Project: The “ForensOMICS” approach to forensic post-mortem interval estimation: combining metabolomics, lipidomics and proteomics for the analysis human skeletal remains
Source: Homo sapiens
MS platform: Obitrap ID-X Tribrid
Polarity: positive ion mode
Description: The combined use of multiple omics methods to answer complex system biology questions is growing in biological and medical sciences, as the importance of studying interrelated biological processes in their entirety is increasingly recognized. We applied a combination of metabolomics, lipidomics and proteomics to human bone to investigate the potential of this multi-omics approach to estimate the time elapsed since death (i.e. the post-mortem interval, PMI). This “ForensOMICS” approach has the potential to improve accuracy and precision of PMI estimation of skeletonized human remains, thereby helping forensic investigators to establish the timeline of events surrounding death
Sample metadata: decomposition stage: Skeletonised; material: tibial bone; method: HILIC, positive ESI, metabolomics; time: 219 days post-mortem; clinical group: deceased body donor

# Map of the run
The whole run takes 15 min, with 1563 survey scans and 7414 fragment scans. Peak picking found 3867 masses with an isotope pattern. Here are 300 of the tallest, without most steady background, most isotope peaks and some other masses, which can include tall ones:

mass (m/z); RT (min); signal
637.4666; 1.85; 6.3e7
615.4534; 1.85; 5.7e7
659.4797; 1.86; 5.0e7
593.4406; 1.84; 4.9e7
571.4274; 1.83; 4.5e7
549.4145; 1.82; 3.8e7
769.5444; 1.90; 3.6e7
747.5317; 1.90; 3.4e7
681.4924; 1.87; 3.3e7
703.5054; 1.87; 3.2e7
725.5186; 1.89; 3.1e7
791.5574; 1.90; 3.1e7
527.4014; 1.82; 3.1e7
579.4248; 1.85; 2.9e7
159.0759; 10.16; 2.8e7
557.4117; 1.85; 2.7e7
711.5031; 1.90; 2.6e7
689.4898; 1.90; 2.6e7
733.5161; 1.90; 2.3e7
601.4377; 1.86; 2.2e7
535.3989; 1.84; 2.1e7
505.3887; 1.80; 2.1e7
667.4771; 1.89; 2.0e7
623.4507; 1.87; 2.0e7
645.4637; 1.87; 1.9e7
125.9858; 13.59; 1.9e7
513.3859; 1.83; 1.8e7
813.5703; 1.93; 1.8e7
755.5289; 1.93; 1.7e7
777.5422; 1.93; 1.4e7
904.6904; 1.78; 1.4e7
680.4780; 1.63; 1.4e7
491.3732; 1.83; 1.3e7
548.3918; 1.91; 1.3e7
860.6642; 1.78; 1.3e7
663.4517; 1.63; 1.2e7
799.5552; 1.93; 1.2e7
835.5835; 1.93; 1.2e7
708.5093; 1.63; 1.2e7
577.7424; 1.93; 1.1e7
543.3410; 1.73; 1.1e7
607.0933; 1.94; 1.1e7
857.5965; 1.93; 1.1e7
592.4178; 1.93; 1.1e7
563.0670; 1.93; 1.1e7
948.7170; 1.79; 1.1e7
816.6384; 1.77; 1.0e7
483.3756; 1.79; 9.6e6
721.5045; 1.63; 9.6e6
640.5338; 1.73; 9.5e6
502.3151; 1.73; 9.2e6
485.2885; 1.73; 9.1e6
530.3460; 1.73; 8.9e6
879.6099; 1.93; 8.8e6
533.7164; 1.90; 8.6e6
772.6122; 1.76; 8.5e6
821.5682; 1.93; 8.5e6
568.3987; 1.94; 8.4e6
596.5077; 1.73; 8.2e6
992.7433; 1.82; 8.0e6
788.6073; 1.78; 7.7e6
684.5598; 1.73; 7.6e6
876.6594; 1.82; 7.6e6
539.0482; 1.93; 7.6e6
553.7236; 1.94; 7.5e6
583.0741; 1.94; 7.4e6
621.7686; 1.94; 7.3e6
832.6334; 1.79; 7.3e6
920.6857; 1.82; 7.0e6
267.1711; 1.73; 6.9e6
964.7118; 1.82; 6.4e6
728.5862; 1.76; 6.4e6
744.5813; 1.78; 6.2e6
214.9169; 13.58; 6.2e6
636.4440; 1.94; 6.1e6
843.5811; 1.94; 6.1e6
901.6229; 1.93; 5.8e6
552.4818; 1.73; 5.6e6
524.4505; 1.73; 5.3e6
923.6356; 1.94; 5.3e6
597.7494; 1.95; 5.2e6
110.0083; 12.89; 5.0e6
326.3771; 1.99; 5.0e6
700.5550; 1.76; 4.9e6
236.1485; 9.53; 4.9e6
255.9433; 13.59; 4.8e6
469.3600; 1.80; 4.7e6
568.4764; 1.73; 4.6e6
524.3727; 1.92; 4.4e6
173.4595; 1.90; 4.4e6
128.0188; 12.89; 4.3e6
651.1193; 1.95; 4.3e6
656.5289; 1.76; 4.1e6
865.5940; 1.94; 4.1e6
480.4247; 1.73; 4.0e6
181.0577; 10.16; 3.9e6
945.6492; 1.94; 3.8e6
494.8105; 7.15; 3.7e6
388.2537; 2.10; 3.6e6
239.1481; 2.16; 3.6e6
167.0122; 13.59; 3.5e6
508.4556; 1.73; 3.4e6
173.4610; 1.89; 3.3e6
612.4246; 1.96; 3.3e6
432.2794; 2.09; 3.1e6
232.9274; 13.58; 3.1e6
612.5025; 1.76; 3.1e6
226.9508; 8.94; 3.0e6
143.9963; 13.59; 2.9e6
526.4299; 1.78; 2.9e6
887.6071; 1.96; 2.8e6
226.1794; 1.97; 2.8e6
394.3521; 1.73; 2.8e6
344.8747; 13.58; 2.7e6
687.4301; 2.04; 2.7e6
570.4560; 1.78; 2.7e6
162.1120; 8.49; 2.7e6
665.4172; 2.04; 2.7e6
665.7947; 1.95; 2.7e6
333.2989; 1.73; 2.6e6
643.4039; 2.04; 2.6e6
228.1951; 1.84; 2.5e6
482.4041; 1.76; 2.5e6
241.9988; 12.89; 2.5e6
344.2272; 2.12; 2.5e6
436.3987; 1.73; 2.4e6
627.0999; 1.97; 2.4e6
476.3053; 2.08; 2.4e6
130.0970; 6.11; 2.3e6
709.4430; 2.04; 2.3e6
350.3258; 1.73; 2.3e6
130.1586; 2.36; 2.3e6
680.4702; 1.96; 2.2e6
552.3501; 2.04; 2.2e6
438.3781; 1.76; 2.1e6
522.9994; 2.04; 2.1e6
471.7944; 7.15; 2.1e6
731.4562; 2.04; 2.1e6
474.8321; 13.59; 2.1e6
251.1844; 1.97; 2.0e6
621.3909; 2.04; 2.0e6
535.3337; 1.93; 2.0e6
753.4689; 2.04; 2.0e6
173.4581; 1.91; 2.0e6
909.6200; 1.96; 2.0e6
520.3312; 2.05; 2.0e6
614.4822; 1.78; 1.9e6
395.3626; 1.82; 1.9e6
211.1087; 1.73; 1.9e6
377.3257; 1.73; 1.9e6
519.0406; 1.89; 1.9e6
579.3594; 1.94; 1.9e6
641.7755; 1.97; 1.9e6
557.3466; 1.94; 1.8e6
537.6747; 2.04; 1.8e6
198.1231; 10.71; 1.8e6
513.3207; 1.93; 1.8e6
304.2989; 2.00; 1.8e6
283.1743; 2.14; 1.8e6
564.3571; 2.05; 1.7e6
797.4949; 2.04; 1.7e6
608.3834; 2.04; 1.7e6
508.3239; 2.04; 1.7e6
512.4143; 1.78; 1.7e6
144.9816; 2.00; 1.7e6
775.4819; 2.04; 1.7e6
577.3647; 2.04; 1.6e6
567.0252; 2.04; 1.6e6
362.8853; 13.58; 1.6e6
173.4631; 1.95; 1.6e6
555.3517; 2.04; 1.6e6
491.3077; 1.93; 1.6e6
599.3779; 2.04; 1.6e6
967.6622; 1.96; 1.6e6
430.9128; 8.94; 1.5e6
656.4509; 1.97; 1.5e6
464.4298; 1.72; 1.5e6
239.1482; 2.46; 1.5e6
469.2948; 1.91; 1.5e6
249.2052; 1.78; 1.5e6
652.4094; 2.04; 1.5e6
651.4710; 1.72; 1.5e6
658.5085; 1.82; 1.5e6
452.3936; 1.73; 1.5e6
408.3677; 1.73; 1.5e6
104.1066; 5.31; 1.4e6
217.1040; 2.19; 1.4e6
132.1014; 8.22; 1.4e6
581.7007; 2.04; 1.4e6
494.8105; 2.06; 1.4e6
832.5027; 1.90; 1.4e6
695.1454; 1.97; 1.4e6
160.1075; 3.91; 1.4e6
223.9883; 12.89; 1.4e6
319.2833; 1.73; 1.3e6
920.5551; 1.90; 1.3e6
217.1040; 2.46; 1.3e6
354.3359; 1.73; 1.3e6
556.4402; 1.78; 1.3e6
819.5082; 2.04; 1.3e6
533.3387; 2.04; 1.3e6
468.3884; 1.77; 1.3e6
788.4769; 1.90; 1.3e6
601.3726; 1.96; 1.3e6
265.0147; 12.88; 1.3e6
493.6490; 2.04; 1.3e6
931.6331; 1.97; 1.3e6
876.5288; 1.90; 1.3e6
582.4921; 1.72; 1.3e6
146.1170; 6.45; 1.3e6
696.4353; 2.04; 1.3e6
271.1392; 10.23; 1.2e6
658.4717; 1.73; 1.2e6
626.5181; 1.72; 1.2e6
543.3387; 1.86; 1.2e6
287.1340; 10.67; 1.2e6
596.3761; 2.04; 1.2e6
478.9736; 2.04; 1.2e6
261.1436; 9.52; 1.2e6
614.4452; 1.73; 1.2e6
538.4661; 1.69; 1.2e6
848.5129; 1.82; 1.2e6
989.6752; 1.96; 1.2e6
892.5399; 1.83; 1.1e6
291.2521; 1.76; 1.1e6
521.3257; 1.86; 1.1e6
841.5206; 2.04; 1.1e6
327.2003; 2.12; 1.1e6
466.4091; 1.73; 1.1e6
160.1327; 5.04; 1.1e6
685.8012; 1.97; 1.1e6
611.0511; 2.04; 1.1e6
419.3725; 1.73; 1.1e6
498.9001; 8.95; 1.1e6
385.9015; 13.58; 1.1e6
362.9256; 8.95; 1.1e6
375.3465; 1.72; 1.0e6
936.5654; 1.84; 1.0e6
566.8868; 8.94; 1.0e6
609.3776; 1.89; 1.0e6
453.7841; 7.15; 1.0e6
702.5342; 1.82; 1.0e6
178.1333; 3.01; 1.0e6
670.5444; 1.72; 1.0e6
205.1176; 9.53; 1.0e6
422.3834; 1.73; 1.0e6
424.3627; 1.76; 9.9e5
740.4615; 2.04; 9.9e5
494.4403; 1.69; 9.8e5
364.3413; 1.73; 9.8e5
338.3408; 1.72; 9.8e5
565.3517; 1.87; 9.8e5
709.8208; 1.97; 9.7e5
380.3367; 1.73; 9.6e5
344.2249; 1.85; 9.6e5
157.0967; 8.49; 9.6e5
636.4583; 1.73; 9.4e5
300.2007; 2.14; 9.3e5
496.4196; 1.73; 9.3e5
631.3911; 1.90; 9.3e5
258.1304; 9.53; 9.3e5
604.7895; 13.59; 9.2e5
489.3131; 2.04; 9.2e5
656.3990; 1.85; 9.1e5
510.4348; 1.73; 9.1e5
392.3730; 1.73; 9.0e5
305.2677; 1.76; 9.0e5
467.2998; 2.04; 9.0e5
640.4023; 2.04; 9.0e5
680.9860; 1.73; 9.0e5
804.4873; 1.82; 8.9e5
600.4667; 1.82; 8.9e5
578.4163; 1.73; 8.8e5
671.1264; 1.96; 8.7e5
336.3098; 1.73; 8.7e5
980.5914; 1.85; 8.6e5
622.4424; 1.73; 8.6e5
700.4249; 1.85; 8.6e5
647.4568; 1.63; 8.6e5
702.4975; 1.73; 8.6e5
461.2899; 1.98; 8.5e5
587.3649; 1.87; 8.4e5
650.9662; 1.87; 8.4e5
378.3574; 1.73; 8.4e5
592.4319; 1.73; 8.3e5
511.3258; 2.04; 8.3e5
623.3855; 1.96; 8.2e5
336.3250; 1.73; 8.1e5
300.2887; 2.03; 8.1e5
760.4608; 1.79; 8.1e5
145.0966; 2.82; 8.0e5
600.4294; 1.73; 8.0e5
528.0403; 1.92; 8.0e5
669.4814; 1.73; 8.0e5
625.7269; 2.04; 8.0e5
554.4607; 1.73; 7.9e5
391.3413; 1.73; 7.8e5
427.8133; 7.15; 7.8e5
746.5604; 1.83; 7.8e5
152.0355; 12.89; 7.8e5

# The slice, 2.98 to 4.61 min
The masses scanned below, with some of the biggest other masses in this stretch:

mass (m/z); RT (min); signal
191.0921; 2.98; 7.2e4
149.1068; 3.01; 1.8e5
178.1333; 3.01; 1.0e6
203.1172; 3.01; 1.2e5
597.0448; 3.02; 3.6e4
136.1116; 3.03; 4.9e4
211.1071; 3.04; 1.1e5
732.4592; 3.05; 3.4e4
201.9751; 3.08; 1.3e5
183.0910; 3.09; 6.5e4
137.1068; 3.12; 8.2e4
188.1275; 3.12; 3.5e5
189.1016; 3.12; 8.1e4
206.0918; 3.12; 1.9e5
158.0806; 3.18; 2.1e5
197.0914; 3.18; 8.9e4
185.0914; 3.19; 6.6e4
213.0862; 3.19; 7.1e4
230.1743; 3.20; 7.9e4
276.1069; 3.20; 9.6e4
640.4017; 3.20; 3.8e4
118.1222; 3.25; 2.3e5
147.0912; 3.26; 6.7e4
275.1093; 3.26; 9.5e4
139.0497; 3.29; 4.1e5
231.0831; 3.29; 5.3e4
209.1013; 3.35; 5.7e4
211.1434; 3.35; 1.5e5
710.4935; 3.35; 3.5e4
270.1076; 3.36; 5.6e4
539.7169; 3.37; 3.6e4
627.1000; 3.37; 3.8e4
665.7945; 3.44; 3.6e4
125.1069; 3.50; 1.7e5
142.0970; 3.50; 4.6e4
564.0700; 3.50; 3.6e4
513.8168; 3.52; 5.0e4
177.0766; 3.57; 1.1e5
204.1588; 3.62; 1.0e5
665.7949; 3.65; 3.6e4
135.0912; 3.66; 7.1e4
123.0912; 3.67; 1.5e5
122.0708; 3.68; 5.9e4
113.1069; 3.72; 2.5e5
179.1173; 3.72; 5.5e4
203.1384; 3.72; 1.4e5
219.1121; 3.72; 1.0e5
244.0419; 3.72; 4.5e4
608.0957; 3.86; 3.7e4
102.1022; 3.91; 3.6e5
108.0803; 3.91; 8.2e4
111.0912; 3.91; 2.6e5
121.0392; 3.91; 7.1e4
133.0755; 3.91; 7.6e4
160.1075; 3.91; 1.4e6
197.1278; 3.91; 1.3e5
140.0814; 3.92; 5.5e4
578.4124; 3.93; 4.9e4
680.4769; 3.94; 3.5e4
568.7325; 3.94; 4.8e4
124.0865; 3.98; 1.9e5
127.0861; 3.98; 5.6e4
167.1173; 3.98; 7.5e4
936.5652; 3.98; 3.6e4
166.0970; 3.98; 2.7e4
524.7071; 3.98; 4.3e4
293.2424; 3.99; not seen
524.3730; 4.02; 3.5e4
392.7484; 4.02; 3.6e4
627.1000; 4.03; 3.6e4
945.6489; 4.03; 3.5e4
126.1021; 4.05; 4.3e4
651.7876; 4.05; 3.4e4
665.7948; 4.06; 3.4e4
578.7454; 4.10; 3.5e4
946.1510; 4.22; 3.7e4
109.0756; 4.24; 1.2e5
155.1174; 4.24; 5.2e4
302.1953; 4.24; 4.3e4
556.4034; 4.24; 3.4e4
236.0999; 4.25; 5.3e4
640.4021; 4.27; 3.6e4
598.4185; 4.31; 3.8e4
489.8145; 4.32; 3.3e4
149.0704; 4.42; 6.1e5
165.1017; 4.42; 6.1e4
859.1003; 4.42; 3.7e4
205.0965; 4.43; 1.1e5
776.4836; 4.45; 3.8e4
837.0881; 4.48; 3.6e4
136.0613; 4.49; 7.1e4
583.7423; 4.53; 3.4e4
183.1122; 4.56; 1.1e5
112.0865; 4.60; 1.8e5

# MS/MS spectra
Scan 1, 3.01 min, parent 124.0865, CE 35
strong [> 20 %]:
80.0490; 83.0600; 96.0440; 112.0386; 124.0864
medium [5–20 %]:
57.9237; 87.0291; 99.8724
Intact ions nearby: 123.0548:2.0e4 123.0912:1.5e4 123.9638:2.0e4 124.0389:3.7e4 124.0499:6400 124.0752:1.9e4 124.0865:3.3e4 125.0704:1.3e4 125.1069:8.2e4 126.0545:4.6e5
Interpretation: Composition C6H10N3+; not identified further. May be an in-source fragment. The spectrum may be mixed.

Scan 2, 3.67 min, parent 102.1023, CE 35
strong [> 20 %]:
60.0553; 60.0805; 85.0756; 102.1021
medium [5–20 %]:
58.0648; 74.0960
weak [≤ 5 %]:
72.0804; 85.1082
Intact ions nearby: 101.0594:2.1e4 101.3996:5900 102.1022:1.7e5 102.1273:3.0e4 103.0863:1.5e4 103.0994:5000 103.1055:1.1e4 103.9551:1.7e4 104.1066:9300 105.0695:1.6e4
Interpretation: [M+H]+ of C4H11N3; best candidate, uncertain: 2-propylguanidine, CCCN=C(N)N. Confidence 0.52. Class: Organonitrogen compounds.
Ranked candidates for C4H11N3 [M+H]+: 0.52 2-propylguanidine, CCCN=C(N)N | 0.48 not listed
Peak assignments: 102.1021 = precursor | 85.0756 = C4H9N2+ (NH3 lost) | 60.0805 = C3H10N+ (CH2N2 lost) | 58.0648 = C3H8N+ (CH4N2 lost)

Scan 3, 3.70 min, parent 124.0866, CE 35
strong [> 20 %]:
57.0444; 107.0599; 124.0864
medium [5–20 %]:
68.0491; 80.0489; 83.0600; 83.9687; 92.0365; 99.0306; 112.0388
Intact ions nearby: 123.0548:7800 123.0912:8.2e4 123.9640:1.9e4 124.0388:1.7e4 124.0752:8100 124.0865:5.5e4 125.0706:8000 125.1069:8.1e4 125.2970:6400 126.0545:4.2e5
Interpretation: Composition C6H10N3+; not identified further. A better scan would help confirm this. Confidence 0.98.
Peak assignments: 124.0864 = precursor | 107.0599 = C6H7N2+ (NH3 lost) | 92.0365 = C5H4N2+• | 83.0600 = C4H7N2+ (C2H3N lost) | 80.0489 = C5H6N+ (CH4N2 lost) | 68.0491 = C4H6N+ (C2H4N2 lost) | 57.0444 = C2H5N2+ (C4H5N lost)

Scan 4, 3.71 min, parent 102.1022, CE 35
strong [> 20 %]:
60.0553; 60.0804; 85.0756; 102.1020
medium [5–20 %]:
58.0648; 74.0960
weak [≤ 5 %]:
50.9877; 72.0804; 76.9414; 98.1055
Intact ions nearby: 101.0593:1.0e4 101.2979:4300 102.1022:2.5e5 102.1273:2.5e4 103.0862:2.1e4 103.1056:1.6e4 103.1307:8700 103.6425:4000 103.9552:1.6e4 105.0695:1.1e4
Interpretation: Likely formula C4H11N3 ([M+H]+, ion C4H12N3+). Confidence 0.95. Class: Organonitrogen compounds.
Ranked candidates for C4H11N3 [M+H]+: 0.29 2-propylguanidine, CCCN=C(N)N | 0.71 not listed
Peak assignments: 102.1020 = precursor | 85.0756 = C4H9N2+ (NH3 lost) | 60.0804 = C3H10N+ (CH2N2 lost) | 58.0648 = C3H8N+ (CH4N2 lost)

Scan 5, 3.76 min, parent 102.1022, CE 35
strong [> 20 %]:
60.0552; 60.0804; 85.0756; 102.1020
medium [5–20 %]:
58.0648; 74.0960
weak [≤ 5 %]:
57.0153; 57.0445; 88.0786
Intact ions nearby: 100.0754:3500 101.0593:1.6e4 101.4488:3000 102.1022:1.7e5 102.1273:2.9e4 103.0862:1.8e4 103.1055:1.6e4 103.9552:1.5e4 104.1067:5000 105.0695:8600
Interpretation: [M+H]+ of C4H11N3; best candidate, uncertain: 2-propylguanidine, CCCN=C(N)N. Confidence 0.53. Class: Organonitrogen compounds.
Ranked candidates for C4H11N3 [M+H]+: 0.53 2-propylguanidine, CCCN=C(N)N | 0.47 not listed
Peak assignments: 102.1020 = precursor | 85.0756 = C4H9N2+ (NH3 lost) | 60.0804 = C3H10N+ (CH2N2 lost) | 58.0648 = C3H8N+ (CH4N2 lost) | 57.0445 = C2H5N2+ (C2H7N lost)

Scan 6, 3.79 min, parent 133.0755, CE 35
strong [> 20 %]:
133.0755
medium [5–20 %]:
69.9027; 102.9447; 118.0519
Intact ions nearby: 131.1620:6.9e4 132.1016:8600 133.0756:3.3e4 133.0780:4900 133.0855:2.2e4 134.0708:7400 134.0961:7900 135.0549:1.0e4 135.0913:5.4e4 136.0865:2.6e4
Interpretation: Likely formula C8H8N2 ([M+H]+, ion C8H9N2+).

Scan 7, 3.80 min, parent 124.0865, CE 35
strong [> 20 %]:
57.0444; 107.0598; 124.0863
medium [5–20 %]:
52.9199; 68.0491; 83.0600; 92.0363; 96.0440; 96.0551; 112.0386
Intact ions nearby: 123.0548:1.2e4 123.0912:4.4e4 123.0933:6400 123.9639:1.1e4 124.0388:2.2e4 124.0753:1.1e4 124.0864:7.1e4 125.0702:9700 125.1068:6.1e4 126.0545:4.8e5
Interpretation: Likely formula C6H9N3 ([M+H]+, ion C6H10N3+). Confidence 0.86.
Peak assignments: 124.0863 = precursor | 107.0598 = C6H7N2+ (NH3 lost) | 96.0551 = C4H6N3+ (C2H4 lost) | 92.0363 = C5H4N2+• | 83.0600 = C4H7N2+ (C2H3N lost) | 68.0491 = C4H6N+ (C2H4N2 lost) | 57.0444 = C2H5N2+ (C4H5N lost)

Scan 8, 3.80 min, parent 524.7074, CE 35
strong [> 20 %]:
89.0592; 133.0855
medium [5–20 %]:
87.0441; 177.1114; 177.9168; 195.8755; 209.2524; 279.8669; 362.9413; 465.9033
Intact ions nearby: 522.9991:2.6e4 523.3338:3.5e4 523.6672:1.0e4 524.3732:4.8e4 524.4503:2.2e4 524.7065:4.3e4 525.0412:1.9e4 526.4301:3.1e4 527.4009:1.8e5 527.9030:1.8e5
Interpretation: No annotation. The spectrum may be mixed.

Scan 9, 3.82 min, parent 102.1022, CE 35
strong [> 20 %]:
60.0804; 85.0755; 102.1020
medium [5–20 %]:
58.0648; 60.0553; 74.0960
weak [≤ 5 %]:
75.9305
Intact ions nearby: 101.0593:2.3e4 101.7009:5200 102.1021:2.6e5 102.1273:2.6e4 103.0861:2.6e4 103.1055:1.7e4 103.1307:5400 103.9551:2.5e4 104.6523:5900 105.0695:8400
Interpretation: [M+H]+ of C4H11N3; best candidate, uncertain: 2-propylguanidine, CCCN=C(N)N. Confidence 0.53. Class: Organonitrogen compounds.
Ranked candidates for C4H11N3 [M+H]+: 0.53 2-propylguanidine, CCCN=C(N)N | 0.47 not listed
Peak assignments: 102.1020 = precursor | 85.0755 = C4H9N2+ (NH3 lost) | 60.0804 = C3H10N+ (CH2N2 lost) | 58.0648 = C3H8N+ (CH4N2 lost)

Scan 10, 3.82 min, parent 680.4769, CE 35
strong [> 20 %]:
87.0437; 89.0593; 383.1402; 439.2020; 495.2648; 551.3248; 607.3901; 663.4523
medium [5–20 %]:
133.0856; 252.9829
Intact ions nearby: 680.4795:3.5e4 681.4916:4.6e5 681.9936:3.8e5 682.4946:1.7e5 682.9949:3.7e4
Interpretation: Likely formula C42H63O4P ([M+NH4]+, ion C42H67NO4P+).

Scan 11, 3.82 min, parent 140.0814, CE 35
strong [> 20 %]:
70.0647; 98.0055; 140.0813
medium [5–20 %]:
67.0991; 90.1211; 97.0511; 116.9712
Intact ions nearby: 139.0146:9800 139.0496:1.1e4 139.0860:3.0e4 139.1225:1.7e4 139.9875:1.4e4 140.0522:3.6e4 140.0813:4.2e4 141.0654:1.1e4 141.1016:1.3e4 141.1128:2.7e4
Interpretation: Likely formula C6H9N3O ([M+H]+, ion C6H10N3O+). Confidence 0.87. The spectrum may be mixed.
Peak assignments: 140.0813 = precursor | 70.0647 = C4H8N+ (C2H2N2O lost)

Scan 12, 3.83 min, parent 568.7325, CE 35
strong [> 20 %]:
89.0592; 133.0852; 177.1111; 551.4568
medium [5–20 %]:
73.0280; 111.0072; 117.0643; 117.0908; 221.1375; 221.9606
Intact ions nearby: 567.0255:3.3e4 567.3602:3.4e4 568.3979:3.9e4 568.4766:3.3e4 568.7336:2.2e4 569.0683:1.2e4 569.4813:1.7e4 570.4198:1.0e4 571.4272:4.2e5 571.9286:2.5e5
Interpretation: Unknown. The spectrum may be mixed.

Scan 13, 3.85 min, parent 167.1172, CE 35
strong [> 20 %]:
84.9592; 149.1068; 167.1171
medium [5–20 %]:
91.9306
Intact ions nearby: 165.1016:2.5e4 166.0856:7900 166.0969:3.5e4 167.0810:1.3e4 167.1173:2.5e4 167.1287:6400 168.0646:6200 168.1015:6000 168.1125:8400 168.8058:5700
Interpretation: Best ion formula, uncertain: C9H15N2O+.

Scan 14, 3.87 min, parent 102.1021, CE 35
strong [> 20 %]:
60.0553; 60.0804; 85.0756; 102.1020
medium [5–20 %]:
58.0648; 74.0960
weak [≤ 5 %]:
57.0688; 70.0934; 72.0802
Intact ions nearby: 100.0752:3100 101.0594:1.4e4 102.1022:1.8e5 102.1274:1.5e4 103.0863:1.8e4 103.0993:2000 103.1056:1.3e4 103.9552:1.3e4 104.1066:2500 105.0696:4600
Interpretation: [M+H]+ of C4H11N3; best candidate, uncertain: 2-propylguanidine, CCCN=C(N)N. Confidence 0.53. Class: Organonitrogen compounds.
Ranked candidates for C4H11N3 [M+H]+: 0.53 2-propylguanidine, CCCN=C(N)N | 0.47 not listed
Peak assignments: 102.1020 = precursor | 85.0756 = C4H9N2+ (NH3 lost) | 60.0804 = C3H10N+ (CH2N2 lost) | 58.0648 = C3H8N+ (CH4N2 lost)

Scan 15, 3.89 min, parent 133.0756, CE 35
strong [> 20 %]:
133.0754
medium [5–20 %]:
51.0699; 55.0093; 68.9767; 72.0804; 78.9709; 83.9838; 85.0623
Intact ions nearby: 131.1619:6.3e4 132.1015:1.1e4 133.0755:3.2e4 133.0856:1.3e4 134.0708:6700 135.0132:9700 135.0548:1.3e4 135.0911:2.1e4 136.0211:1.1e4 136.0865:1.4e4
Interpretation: Composition C8H9N2+; not identified further. A better scan would help confirm this.

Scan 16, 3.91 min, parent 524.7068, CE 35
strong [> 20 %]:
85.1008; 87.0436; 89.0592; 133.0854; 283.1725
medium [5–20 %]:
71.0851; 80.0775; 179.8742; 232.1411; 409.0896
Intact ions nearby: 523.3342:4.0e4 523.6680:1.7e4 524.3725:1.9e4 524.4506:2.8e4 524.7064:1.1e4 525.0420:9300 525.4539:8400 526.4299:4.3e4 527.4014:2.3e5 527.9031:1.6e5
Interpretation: Unknown. The spectrum may be mixed.

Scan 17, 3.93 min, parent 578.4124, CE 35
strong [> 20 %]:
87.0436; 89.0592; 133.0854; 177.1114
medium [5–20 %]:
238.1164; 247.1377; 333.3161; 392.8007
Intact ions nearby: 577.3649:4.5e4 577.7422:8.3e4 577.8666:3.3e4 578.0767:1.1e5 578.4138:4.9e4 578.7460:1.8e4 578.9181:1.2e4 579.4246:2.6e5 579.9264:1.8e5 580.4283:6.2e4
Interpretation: No confident match or formula. The spectrum may be mixed.

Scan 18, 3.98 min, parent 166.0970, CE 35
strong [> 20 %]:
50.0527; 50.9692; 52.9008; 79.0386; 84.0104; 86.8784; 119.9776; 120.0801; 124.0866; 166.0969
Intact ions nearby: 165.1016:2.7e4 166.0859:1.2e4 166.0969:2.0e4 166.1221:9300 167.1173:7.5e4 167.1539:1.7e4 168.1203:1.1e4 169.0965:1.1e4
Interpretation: Composition C8H12N3O+; not identified further. A better scan would help confirm this. The spectrum may be mixed.

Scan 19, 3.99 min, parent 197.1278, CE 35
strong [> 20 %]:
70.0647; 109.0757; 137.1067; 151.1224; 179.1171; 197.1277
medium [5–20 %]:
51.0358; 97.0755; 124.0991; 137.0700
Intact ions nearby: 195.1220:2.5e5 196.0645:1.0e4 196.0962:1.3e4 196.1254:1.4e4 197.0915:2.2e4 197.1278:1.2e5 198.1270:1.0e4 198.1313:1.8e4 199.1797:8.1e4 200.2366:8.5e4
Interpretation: Likely formula C10H16N2O2 ([M+H]+, ion C10H17N2O2+). Confidence 0.93.
Peak assignments: 197.1277 = precursor | 179.1171 = C10H15N2O+ (H2O lost) | 151.1224 = C9H15N2+ (CH2O2 lost) | 137.1067 = C8H13N2+ (C2H4O2 lost) | 137.0700 = C7H9N2O+ (C3H8O lost) | 109.0757 = C6H9N2+ (C4H8O2 lost) | 97.0755 = C5H9N2+ (C5H8O2 lost) | 70.0647 = C4H8N+ (C6H9NO2 lost)

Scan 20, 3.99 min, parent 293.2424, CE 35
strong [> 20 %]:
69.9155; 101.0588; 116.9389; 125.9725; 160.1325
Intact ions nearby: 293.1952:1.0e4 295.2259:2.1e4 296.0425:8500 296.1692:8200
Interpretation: Likely Edetol, CC(O)CN(CCN(CC(C)O)CC(C)O)CC(C)O (C14H32N2O4, [M+H]+). Confidence 0.90.
Ranked candidates for C14H32N2O4 [M+H]+: 0.90 Edetol, CC(O)CN(CCN(CC(C)O)CC(C)O)CC(C)O | 0.10 not listed
Peak assignments: 160.1325 = C8H18NO2+ (C6H15NO2 lost) | 101.0588 = C5H9O2+

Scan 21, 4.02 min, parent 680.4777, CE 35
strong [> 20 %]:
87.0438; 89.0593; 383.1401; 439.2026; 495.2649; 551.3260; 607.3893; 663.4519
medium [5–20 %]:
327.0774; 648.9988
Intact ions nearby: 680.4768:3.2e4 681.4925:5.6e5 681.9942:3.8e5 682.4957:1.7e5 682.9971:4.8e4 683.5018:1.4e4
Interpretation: Likely formula C42H63O4P ([M+NH4]+, ion C42H67NO4P+).

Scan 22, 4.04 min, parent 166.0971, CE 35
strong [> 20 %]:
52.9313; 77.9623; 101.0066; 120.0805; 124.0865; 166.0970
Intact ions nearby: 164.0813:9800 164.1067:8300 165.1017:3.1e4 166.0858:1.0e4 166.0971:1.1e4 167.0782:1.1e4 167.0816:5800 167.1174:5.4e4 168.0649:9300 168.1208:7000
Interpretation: Composition C8H12N3O+; not identified further. A better scan would help confirm this.

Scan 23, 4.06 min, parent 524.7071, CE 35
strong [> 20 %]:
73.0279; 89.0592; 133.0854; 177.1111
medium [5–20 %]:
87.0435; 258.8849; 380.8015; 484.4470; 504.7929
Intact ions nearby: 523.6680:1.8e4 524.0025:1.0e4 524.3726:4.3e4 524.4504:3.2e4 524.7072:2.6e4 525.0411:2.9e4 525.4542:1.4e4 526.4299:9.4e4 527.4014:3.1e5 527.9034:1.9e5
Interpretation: No confident match or formula. The spectrum may be mixed.

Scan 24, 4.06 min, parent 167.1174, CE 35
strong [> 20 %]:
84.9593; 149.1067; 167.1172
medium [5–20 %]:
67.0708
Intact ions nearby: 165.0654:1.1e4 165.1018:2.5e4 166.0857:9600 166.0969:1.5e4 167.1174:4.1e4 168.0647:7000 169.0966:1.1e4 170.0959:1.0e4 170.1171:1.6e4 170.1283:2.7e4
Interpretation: Composition C9H15N2O+; not identified further. A better scan would help confirm this.

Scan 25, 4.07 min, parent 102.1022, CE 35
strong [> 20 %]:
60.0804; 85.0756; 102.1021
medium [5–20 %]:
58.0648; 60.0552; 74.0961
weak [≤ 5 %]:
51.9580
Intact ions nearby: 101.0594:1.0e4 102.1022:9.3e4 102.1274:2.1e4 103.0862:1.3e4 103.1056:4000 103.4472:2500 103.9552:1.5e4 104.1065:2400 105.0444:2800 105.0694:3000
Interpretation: [M+H]+ of C4H11N3; best candidate, uncertain: 2-propylguanidine, CCCN=C(N)N. Confidence 0.52. Class: Organonitrogen compounds.
Ranked candidates for C4H11N3 [M+H]+: 0.52 2-propylguanidine, CCCN=C(N)N | 0.48 not listed
Peak assignments: 102.1021 = precursor | 85.0756 = C4H9N2+ (NH3 lost) | 60.0804 = C3H10N+ (CH2N2 lost) | 58.0648 = C3H8N+ (CH4N2 lost)

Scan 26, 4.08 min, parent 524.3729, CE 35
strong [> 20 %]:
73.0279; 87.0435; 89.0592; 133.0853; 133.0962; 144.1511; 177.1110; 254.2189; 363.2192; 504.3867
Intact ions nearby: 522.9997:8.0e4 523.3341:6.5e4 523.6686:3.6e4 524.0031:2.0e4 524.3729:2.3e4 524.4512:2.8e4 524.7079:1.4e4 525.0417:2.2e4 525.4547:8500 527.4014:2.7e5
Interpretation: No annotation. The spectrum may be mixed.

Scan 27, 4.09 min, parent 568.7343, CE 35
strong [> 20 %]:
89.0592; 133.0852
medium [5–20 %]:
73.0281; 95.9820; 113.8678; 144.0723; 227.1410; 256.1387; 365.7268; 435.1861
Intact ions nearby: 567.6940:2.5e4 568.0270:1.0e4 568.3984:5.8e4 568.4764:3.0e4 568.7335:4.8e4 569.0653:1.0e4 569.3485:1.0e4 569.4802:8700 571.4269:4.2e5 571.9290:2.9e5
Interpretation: Unknown. The spectrum may be mixed.

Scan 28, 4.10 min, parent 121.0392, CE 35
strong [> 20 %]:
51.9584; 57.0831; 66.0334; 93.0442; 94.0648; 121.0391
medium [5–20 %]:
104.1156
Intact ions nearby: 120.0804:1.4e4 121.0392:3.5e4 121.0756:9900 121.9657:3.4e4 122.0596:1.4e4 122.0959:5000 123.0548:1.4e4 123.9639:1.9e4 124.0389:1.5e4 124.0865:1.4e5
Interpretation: Likely formula C6H4N2O ([M+H]+, ion C6H5N2O+). A better scan would help confirm this. Confidence 0.85.
Peak assignments: 121.0391 = precursor | 93.0442 = C5H5N2+ (CO lost) | 66.0334 = C4H4N+ (C2HNO lost)

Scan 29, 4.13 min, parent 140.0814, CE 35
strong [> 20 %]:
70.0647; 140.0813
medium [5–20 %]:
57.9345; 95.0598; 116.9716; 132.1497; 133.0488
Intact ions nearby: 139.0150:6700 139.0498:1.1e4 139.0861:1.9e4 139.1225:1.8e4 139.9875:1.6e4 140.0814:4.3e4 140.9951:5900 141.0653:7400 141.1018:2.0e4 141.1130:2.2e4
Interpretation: Likely formula C6H9N3O ([M+H]+, ion C6H10N3O+). A better scan would help confirm this. Confidence 0.90.
Peak assignments: 140.0813 = precursor | 95.0598 = C5H7N2+ (CH3NO lost) | 70.0647 = C4H8N+ (C2H2N2O lost)

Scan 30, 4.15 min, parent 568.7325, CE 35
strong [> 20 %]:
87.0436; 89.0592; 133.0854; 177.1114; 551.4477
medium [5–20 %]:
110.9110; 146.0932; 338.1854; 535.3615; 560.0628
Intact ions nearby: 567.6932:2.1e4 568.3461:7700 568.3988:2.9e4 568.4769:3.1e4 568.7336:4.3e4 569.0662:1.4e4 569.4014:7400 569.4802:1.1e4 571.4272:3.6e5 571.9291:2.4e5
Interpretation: Unknown. The spectrum may be mixed.

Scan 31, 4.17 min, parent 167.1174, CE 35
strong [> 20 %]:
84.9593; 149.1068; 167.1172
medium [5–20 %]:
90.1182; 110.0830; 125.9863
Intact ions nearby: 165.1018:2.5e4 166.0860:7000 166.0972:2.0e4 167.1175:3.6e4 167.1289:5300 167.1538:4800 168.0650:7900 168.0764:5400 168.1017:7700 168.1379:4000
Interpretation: Likely formula C9H14N2O ([M+H]+, ion C9H15N2O+).

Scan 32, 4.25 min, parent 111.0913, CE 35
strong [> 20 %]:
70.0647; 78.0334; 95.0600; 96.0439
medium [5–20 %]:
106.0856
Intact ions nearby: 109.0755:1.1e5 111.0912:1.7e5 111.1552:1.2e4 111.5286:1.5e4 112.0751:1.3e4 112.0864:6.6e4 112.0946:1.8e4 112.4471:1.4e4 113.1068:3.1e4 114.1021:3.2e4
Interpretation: Composition C6H11N2+; not identified further. Confidence 1.00.
Peak assignments: 95.0600 = C5H7N2+ (CH4 lost) | 70.0647 = C4H8N+ (C2H3N lost)

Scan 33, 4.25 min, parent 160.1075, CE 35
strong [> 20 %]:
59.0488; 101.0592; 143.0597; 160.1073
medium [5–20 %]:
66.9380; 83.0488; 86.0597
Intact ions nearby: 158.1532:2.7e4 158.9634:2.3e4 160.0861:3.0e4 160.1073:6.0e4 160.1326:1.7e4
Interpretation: Likely formula C6H13N3O2 ([M+H]+, ion C6H14N3O2+). Confidence 0.96. Class: Carboxylic acids and derivatives.
Ranked candidates for C6H13N3O2 [M+H]+: 0.47 Guanidinobutyric acid methyl ester, COC(=O)CCCNC(=N)N | 0.53 not listed
Peak assignments: 160.1073 = precursor | 101.0592 = C5H9O2+ (CH5N3 lost) | 86.0597 = C4H8NO+ (C2H6N2O lost) | 83.0488 = C5H7O+ (CH7N3O lost) | 59.0488 = C3H7O+ (C3H7N3O lost)

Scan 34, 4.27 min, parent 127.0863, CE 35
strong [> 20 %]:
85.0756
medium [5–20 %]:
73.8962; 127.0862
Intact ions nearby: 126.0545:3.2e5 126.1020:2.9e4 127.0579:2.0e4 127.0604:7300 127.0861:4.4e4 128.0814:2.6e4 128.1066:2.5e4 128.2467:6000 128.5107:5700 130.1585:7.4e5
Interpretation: Likely formula C6H10N2O ([M+H]+, ion C6H11N2O+). A better scan would help confirm this. Confidence 0.82.
Peak assignments: 127.0862 = precursor | 85.0756 = C4H9N2+ (C2H2O lost)

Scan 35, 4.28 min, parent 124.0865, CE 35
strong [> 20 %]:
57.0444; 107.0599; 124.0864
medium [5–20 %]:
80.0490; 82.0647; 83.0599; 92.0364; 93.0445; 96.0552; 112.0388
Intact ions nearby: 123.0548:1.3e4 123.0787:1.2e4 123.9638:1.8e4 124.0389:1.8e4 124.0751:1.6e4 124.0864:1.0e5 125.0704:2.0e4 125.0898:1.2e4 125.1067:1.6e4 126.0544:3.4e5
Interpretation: Composition C6H10N3+; not identified further. Confidence 1.00.
Peak assignments: 124.0864 = precursor | 107.0599 = C6H7N2+ (NH3 lost) | 96.0552 = C4H6N3+ (C2H4 lost) | 93.0445 = C5H5N2+ (CH5N lost) | 92.0364 = C5H4N2+• | 83.0599 = C4H7N2+ (C2H3N lost) | 82.0647 = C5H8N+ (CH2N2 lost) | 80.0490 = C5H6N+ (CH4N2 lost) | 57.0444 = C2H5N2+ (C4H5N lost)

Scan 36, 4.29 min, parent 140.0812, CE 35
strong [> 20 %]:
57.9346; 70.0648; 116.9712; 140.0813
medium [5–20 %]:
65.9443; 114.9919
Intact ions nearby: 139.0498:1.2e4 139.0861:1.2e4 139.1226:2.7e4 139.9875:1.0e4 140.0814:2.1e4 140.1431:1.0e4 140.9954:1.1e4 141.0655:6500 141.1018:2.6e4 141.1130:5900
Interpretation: Best ion formula, uncertain: C6H10N3O+. Confidence 0.51. The spectrum may be mixed.
Peak assignments: 140.0813 = precursor | 70.0648 = C4H8N+ (C2H2N2O lost)

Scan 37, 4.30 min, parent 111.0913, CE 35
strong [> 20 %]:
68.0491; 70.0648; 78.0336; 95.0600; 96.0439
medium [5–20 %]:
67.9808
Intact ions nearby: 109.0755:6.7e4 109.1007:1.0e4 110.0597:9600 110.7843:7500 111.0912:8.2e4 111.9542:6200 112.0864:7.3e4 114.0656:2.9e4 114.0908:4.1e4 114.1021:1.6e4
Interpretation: Composition C6H11N2+; not identified further. Confidence 1.00.
Peak assignments: 95.0600 = C5H7N2+ (CH4 lost) | 70.0648 = C4H8N+ (C2H3N lost) | 68.0491 = C4H6N+ (C2H5N lost)

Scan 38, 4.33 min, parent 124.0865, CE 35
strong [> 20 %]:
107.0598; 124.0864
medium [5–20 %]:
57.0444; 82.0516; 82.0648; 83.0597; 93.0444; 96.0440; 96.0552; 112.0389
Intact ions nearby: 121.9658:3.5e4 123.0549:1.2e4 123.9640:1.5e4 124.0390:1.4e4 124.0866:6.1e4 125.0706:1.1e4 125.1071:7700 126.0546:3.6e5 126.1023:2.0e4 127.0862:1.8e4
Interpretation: Composition C6H10N3+; not identified further. Confidence 1.00.
Peak assignments: 124.0864 = precursor | 107.0598 = C6H7N2+ (NH3 lost) | 96.0552 = C4H6N3+ (C2H4 lost) | 93.0444 = C5H5N2+ (CH5N lost) | 83.0597 = C4H7N2+ (C2H3N lost) | 82.0648 = C5H8N+ (CH2N2 lost) | 57.0444 = C2H5N2+ (C4H5N lost)

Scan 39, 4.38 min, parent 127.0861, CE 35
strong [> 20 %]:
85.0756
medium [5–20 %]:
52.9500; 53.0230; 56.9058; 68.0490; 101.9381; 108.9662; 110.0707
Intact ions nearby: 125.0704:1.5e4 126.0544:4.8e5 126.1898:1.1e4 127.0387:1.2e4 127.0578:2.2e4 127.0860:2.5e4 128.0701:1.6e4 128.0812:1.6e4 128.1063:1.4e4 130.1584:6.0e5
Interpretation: Composition C6H11N2O+; not identified further. Confidence 0.96.
Peak assignments: 85.0756 = C4H9N2+ (C2H2O lost) | 68.0490 = C4H6N+ (C2H5NO lost)

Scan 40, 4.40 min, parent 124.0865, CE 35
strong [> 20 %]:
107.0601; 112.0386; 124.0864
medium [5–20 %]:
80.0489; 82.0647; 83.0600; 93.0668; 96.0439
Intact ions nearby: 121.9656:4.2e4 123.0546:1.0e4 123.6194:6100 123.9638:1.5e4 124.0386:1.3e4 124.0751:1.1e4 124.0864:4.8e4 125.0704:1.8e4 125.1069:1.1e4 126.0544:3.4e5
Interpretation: Composition C6H10N3+; not identified further. A better scan would help confirm this. Confidence 0.98.
Peak assignments: 124.0864 = precursor | 107.0601 = C6H7N2+ (NH3 lost) | 83.0600 = C4H7N2+ (C2H3N lost) | 82.0647 = C5H8N+ (CH2N2 lost) | 80.0489 = C5H6N+ (CH4N2 lost)

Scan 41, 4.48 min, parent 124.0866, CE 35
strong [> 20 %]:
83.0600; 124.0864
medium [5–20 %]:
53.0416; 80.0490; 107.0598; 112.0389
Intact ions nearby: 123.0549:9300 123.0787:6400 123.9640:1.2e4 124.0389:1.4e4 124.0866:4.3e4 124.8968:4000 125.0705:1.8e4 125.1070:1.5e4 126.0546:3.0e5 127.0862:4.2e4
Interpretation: Composition C6H10N3+; not identified further. Confidence 1.00.
Peak assignments: 124.0864 = precursor | 107.0598 = C6H7N2+ (NH3 lost) | 83.0600 = C4H7N2+ (C2H3N lost) | 80.0490 = C5H6N+ (CH4N2 lost)

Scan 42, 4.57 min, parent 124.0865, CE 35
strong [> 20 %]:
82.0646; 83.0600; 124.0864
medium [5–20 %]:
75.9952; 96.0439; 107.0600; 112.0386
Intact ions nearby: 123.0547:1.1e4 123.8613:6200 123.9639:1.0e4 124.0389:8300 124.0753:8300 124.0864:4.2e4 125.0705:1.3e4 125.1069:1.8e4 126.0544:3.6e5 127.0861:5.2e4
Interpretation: Composition C6H10N3+; not identified further. Confidence 1.00. Class: Diazines.
Peak assignments: 124.0864 = precursor | 107.0600 = C6H7N2+ (NH3 lost) | 83.0600 = C4H7N2+ (C2H3N lost) | 82.0646 = C5H8N+ (CH2N2 lost)

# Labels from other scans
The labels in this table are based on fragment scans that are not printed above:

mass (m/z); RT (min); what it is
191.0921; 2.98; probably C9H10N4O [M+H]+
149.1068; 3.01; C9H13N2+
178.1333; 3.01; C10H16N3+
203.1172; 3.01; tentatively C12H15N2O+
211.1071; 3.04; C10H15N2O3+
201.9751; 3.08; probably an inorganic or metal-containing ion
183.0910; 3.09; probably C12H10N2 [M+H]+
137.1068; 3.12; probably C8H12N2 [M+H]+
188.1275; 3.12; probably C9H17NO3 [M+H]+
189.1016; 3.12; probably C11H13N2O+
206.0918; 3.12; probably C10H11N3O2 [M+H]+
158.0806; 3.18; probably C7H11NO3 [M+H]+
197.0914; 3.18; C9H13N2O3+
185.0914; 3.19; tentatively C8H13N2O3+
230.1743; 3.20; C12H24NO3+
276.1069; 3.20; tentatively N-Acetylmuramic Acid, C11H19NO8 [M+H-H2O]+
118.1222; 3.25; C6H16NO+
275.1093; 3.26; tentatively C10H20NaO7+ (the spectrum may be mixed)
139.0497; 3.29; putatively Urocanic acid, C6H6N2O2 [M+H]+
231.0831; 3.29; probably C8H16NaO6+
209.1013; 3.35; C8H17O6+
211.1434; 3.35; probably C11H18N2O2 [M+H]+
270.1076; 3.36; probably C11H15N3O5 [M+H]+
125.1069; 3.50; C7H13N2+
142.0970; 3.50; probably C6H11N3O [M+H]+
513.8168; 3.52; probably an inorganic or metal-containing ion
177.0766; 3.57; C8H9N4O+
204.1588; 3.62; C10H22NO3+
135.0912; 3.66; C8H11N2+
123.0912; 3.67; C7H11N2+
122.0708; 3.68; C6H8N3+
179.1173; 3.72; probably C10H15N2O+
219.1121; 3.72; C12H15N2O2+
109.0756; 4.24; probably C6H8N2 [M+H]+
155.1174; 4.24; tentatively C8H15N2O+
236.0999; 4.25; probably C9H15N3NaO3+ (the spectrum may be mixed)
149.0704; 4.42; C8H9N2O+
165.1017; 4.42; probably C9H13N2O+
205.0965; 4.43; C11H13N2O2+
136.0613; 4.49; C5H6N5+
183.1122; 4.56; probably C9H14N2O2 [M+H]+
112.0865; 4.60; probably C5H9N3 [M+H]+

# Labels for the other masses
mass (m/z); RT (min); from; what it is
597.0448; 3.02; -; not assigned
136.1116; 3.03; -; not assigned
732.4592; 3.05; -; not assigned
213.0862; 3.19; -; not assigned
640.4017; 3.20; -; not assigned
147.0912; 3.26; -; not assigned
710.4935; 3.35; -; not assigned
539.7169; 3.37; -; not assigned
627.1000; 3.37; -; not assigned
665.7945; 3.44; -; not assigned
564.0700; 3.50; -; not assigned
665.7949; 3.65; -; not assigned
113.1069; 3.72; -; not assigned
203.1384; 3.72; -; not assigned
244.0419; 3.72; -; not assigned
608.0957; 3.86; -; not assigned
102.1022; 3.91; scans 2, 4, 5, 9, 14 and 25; tentatively 2-propylguanidine, C4H11N3 [M+H]+
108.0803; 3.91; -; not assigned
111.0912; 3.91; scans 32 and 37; C6H11N2+
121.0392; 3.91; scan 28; probably C6H4N2O [M+H]+
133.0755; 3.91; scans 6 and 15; probably C8H8N2 [M+H]+
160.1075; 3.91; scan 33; probably C6H13N3O2 [M+H]+
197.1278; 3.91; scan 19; probably C10H16N2O2 [M+H]+
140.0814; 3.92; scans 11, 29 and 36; probably C6H9N3O [M+H]+ (the spectrum may be mixed)
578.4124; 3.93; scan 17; not assigned
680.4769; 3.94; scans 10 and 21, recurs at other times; probably C42H63O4P [M+NH4]+ (perhaps background, or a peak's tail)
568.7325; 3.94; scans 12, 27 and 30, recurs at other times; not assigned (perhaps background, or a peak's tail)
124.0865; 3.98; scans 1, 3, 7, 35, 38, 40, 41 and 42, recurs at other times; probably C6H9N3 [M+H]+ (perhaps background, or a peak's tail)
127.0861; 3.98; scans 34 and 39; probably C6H10N2O [M+H]+
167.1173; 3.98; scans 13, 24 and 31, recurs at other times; probably C9H14N2O [M+H]+ (perhaps background, or a peak's tail)
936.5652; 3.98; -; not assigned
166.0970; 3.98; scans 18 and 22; probably C8H12N3O+ (the spectrum may be mixed)
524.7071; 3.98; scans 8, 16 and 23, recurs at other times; not assigned (perhaps background, or a peak's tail)
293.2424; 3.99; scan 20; likely Edetol, C14H32N2O4 [M+H]+, usually a lab contaminant (not in the survey scan, so doubtful)
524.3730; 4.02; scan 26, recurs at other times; not assigned (perhaps background, or a peak's tail)
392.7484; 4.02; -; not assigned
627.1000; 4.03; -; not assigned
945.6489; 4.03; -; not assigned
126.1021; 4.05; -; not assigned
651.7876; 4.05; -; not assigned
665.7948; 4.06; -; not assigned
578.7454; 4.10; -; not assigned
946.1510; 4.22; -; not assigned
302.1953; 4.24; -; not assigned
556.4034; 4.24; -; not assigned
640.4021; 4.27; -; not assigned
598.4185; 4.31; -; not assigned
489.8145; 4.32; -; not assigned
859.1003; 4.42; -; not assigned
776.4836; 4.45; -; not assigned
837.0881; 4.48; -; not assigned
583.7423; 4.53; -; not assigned